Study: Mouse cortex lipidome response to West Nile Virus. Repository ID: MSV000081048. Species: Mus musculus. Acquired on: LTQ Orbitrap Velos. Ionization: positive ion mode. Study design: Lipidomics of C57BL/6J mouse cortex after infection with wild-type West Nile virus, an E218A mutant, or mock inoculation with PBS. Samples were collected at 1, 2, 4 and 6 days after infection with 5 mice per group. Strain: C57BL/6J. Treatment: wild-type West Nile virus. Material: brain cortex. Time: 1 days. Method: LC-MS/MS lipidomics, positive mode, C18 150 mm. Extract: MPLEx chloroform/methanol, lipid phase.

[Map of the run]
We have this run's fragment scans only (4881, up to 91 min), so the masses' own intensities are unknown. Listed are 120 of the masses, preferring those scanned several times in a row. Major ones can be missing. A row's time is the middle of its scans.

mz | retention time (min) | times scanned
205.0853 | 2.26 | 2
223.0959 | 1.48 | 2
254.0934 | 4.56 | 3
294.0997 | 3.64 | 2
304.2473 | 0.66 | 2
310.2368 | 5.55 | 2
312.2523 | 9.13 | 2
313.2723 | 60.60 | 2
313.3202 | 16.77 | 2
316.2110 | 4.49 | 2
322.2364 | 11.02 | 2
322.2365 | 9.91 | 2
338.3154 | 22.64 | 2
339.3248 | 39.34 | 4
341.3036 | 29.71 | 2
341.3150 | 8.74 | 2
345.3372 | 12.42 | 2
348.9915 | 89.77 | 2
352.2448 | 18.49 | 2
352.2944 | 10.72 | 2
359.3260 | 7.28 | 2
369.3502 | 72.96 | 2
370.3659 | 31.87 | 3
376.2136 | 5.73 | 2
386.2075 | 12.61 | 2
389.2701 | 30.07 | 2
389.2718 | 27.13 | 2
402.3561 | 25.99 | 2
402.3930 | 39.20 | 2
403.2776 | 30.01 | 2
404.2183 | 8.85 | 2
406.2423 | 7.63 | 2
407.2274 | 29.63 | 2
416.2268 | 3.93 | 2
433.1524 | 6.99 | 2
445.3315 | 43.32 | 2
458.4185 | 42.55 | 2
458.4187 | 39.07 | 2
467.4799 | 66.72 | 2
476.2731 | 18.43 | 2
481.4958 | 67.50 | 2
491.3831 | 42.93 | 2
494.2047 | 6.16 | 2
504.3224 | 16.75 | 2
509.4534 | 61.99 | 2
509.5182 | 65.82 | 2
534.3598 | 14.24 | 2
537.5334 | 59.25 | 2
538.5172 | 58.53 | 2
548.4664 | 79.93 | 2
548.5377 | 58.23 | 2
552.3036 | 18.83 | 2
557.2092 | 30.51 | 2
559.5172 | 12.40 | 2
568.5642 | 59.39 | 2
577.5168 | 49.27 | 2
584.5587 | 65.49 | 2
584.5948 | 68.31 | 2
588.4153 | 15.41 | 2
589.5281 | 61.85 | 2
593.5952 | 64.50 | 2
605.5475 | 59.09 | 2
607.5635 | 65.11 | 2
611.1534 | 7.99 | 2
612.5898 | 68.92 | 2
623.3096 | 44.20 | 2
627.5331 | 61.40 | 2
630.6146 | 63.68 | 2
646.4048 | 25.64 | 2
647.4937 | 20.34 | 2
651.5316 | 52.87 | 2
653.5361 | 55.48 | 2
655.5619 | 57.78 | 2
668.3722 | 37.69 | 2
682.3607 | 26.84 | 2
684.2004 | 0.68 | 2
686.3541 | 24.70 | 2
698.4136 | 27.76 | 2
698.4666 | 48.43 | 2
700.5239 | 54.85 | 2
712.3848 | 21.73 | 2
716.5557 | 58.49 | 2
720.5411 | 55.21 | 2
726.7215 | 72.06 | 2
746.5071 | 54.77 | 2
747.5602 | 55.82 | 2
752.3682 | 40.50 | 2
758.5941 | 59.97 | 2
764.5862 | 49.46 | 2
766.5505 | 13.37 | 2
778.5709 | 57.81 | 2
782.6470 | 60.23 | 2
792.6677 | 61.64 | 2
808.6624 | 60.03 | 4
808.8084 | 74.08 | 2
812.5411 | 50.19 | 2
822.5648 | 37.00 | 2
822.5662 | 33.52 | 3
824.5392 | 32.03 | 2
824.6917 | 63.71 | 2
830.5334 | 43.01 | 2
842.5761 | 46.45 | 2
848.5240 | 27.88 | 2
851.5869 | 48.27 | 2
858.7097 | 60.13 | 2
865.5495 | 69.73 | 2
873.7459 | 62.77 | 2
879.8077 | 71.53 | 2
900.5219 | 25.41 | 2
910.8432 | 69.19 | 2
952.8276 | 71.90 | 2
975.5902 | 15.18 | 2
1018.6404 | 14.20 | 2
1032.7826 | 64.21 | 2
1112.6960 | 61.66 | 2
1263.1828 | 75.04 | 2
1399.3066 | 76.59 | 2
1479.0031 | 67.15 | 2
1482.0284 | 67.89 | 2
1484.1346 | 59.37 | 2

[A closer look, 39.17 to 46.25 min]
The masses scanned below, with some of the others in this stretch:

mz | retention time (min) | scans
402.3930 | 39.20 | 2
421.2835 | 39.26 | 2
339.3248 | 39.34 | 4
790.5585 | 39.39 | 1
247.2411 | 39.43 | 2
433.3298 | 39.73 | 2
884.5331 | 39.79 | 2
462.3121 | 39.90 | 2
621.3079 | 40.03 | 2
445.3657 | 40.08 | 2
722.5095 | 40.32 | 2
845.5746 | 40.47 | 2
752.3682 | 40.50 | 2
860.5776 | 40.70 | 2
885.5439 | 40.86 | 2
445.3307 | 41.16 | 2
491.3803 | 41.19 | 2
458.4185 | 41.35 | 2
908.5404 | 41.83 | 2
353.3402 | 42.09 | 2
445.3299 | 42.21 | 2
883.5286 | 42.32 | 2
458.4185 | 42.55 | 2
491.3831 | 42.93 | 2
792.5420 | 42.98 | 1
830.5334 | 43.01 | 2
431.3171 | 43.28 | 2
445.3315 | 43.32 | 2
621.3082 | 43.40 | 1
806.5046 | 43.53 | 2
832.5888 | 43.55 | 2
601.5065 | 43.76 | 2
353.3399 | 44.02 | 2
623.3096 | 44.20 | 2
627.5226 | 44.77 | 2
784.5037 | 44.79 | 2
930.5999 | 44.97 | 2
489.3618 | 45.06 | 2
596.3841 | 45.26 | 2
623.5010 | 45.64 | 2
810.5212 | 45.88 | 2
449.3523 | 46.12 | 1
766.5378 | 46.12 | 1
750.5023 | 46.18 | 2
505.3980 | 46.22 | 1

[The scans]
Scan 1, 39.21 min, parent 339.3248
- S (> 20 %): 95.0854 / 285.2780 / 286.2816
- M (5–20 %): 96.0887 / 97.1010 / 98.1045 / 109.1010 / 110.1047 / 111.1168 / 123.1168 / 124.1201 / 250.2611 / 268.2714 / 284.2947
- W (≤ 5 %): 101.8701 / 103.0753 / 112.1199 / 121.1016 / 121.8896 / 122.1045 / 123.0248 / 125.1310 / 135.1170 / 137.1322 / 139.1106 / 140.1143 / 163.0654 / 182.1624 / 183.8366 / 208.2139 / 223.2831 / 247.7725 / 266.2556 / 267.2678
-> Composition C22H43O2+; not identified further. This scan alone may not settle the call. Much of the strong signal is not assigned to this ion.

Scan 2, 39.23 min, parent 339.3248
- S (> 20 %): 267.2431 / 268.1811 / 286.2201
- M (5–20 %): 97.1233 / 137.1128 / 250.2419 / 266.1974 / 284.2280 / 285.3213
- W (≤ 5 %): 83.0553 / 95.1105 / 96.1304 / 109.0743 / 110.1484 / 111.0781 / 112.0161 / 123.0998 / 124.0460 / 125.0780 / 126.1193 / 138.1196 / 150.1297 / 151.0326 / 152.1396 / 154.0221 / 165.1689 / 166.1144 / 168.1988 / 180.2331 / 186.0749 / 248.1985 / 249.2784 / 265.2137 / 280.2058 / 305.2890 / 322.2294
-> Composition C22H43O2+; not identified further. This scan alone may not settle the call. Much of the strong signal is not assigned to this ion.

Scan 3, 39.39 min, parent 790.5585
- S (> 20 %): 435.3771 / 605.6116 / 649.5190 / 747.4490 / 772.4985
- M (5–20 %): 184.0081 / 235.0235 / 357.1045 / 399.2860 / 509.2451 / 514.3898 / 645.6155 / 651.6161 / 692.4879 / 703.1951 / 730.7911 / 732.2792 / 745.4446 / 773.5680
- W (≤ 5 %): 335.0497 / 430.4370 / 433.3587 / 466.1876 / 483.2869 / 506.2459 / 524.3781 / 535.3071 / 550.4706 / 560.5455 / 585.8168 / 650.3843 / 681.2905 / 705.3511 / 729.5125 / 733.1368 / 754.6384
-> Ion formula probably C42H81NO10P+. This scan alone may not settle the call.

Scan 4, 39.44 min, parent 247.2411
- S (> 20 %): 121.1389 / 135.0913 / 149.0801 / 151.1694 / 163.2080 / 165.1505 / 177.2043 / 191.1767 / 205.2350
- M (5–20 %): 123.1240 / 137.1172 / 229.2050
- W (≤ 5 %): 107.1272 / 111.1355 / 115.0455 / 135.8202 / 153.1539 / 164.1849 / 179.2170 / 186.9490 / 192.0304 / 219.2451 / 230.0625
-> Composition C18H31+; not identified further. This scan alone may not settle the call. Much of the strong signal is not assigned to this ion.

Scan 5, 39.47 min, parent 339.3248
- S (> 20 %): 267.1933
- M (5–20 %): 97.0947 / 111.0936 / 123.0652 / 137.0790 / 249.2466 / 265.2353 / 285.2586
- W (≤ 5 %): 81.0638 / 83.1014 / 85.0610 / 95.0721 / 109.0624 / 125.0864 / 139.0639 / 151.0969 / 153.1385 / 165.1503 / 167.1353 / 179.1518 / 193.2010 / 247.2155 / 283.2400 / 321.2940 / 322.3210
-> Composition C22H43O2+; not identified further. This scan alone may not settle the call. Much of the strong signal is not assigned to this ion.

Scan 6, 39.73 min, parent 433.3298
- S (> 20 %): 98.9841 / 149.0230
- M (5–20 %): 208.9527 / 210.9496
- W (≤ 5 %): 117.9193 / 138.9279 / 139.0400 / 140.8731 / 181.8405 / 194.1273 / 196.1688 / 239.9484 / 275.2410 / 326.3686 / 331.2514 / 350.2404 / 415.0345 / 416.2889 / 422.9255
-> Ion formula probably C27H45O4+. Much of the strong signal is not assigned to this ion.

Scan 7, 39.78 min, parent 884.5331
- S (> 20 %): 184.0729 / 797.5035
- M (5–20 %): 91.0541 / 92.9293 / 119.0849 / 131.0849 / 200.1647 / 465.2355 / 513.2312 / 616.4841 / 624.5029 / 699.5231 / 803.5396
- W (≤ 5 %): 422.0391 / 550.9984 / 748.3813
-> Low-mass fragments fit 131.0849 C10H11+, 119.0849 C9H11+, 91.0541 C7H7+. Formula: undetermined. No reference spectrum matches.

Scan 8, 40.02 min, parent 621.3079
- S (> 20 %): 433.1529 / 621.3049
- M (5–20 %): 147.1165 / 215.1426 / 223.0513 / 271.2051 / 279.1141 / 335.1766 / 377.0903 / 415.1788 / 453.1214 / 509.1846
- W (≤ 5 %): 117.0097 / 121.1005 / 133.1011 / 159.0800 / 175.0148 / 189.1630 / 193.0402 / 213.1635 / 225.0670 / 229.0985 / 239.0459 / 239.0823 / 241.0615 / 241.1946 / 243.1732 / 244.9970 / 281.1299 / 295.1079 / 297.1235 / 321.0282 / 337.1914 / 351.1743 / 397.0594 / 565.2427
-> Low-mass fragments fit 147.1165 C11H15+. Ranked ion formulas (unconfirmed): C33H51O7P2+ 0.20. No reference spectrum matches.

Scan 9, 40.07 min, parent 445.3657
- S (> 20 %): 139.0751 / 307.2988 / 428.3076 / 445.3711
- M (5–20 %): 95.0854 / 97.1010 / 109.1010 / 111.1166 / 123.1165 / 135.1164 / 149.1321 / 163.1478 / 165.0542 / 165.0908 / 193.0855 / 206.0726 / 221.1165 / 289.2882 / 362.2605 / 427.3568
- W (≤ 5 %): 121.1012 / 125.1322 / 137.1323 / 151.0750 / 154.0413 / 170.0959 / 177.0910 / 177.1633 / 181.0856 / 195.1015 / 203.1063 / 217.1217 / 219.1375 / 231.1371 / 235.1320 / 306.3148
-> Losses from the precursor: H2O to 427.3568. Low-mass fragments fit 163.1478 C12H19+, 149.1321 C11H17+, 111.1166 C8H15+, 97.1010 C7H13+, 95.0854 C7H11+. Formula: undetermined. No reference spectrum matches.

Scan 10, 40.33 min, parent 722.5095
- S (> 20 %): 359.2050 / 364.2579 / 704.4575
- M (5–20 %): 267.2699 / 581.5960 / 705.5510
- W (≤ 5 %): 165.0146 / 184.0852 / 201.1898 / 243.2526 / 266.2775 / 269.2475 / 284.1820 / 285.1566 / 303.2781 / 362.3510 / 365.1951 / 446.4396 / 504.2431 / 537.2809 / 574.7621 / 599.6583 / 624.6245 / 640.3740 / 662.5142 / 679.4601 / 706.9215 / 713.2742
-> Ion formula probably C41H73NO7P+.

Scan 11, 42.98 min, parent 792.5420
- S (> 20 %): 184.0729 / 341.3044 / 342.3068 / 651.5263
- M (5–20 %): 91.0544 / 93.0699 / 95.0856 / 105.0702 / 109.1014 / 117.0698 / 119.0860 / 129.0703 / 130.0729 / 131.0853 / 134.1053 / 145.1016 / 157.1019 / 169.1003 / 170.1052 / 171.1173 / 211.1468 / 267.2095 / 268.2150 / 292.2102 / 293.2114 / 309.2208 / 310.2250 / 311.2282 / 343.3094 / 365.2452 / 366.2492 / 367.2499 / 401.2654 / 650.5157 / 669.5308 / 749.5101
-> Losses from the precursor: C2H8NO4P to 651.5263. Low-mass fragments fit 131.0853 C10H11+, 119.0860 C9H11+, 109.1014 C8H13+, 105.0702 C8H9+, 95.0856 C7H11+. Formula: undetermined. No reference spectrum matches.

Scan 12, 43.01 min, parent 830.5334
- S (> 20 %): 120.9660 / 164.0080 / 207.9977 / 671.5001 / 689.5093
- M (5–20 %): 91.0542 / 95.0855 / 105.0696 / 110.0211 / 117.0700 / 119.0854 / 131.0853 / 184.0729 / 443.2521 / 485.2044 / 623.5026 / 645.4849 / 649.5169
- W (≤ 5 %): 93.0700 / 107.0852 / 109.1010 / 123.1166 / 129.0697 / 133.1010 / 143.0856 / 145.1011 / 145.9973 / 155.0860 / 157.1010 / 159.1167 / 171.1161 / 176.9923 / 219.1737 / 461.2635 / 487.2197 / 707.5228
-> Low-mass fragments fit 131.0853 C10H11+, 119.0854 C9H11+, 105.0696 C8H9+, 95.0855 C7H11+, 91.0542 C7H7+. Formula: undetermined. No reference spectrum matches.

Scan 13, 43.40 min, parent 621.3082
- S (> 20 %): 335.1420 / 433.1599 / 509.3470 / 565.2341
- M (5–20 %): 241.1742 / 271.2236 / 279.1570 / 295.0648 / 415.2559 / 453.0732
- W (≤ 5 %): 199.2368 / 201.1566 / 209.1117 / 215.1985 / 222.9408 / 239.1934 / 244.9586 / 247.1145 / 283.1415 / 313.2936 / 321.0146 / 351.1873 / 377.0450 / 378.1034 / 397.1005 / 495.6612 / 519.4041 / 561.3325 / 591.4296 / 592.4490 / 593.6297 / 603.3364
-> Composition C33H51O7P2+; not identified further. This scan alone may not settle the call.

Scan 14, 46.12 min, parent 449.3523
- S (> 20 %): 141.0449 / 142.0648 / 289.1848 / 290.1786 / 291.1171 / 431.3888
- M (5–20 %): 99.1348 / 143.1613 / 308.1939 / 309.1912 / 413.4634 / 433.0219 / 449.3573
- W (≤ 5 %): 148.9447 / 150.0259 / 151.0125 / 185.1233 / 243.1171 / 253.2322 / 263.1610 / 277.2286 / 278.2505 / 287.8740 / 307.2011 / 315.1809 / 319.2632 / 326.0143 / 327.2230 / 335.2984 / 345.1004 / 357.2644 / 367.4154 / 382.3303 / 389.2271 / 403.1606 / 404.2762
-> Low-mass fragments fit 142.0648 C10H8N+, 141.0449 C9H5N2+. Formula: undetermined. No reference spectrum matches.

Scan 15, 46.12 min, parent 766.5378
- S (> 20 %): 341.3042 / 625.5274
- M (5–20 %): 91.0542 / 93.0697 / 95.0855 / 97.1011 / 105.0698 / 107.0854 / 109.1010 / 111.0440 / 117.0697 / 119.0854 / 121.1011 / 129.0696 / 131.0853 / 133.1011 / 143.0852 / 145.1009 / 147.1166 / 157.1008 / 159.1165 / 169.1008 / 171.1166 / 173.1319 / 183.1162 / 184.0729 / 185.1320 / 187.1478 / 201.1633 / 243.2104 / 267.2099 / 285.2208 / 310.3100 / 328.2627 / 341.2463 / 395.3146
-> Lipid PE 38:5 (C43H76NO8P, [M+H]+); chains and positions are not fixed. Estimated probability 0.94.

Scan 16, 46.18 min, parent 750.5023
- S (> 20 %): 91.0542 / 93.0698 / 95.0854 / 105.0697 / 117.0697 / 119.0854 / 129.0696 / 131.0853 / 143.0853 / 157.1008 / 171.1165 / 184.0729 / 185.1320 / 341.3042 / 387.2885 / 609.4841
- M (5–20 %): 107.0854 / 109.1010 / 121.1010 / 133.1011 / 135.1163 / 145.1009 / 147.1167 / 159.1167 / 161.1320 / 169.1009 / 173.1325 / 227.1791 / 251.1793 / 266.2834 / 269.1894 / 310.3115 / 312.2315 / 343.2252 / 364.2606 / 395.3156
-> Composition C42H73NO8P+; not identified further. Estimated probability 1.00.

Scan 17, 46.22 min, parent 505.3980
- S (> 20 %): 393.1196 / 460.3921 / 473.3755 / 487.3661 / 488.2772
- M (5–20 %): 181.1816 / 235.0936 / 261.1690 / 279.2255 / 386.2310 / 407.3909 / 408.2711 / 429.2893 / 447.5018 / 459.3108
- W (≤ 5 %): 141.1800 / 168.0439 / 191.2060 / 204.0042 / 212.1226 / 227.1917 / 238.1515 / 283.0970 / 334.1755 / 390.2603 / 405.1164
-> Ion formula probably C30H53N2O4+.

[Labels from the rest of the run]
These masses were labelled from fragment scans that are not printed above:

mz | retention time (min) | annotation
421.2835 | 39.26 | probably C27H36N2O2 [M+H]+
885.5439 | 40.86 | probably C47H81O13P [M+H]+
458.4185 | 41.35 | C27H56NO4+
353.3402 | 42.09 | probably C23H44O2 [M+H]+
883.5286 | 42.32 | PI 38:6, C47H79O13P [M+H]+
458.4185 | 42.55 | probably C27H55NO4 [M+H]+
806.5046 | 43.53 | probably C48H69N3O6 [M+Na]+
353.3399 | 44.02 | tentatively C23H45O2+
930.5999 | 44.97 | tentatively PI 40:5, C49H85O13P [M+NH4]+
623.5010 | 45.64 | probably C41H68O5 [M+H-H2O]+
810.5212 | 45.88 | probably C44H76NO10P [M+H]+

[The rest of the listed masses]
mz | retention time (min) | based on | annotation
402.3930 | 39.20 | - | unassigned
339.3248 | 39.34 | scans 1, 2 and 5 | probably C22H43O2+ (the spectrum may be mixed)
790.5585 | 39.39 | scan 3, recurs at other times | tentatively C42H81NO10P+ (perhaps background, or a peak's tail)
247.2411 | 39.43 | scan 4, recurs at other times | probably C18H31+ (the spectrum may be mixed) (perhaps background, or a peak's tail)
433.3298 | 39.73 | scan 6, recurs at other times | tentatively C27H45O4+ (the spectrum may be mixed) (perhaps background, or a peak's tail)
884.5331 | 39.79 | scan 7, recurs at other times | unassigned (perhaps background, or a peak's tail)
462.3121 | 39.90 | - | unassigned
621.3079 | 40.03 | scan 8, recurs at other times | unassigned (perhaps background, or a peak's tail)
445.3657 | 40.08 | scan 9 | unassigned
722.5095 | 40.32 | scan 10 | tentatively C41H73NO7P+
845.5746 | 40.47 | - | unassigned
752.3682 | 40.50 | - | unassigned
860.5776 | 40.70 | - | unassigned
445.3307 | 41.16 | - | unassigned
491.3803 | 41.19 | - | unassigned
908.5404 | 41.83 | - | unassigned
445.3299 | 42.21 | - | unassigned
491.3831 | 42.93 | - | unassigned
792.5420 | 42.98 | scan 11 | unassigned
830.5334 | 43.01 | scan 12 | unassigned
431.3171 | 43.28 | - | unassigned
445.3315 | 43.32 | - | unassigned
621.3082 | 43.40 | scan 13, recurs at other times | probably C33H51O7P2+ (perhaps background, or a peak's tail)
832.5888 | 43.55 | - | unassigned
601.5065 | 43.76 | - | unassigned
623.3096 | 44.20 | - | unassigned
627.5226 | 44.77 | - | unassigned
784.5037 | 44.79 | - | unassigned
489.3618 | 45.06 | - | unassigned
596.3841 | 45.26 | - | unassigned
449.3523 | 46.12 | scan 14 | unassigned
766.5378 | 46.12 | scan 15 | PE 38:5, C43H76NO8P [M+H]+
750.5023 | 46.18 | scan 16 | C42H73NO8P+
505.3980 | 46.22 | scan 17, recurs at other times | tentatively C30H53N2O4+ (perhaps background, or a peak's tail)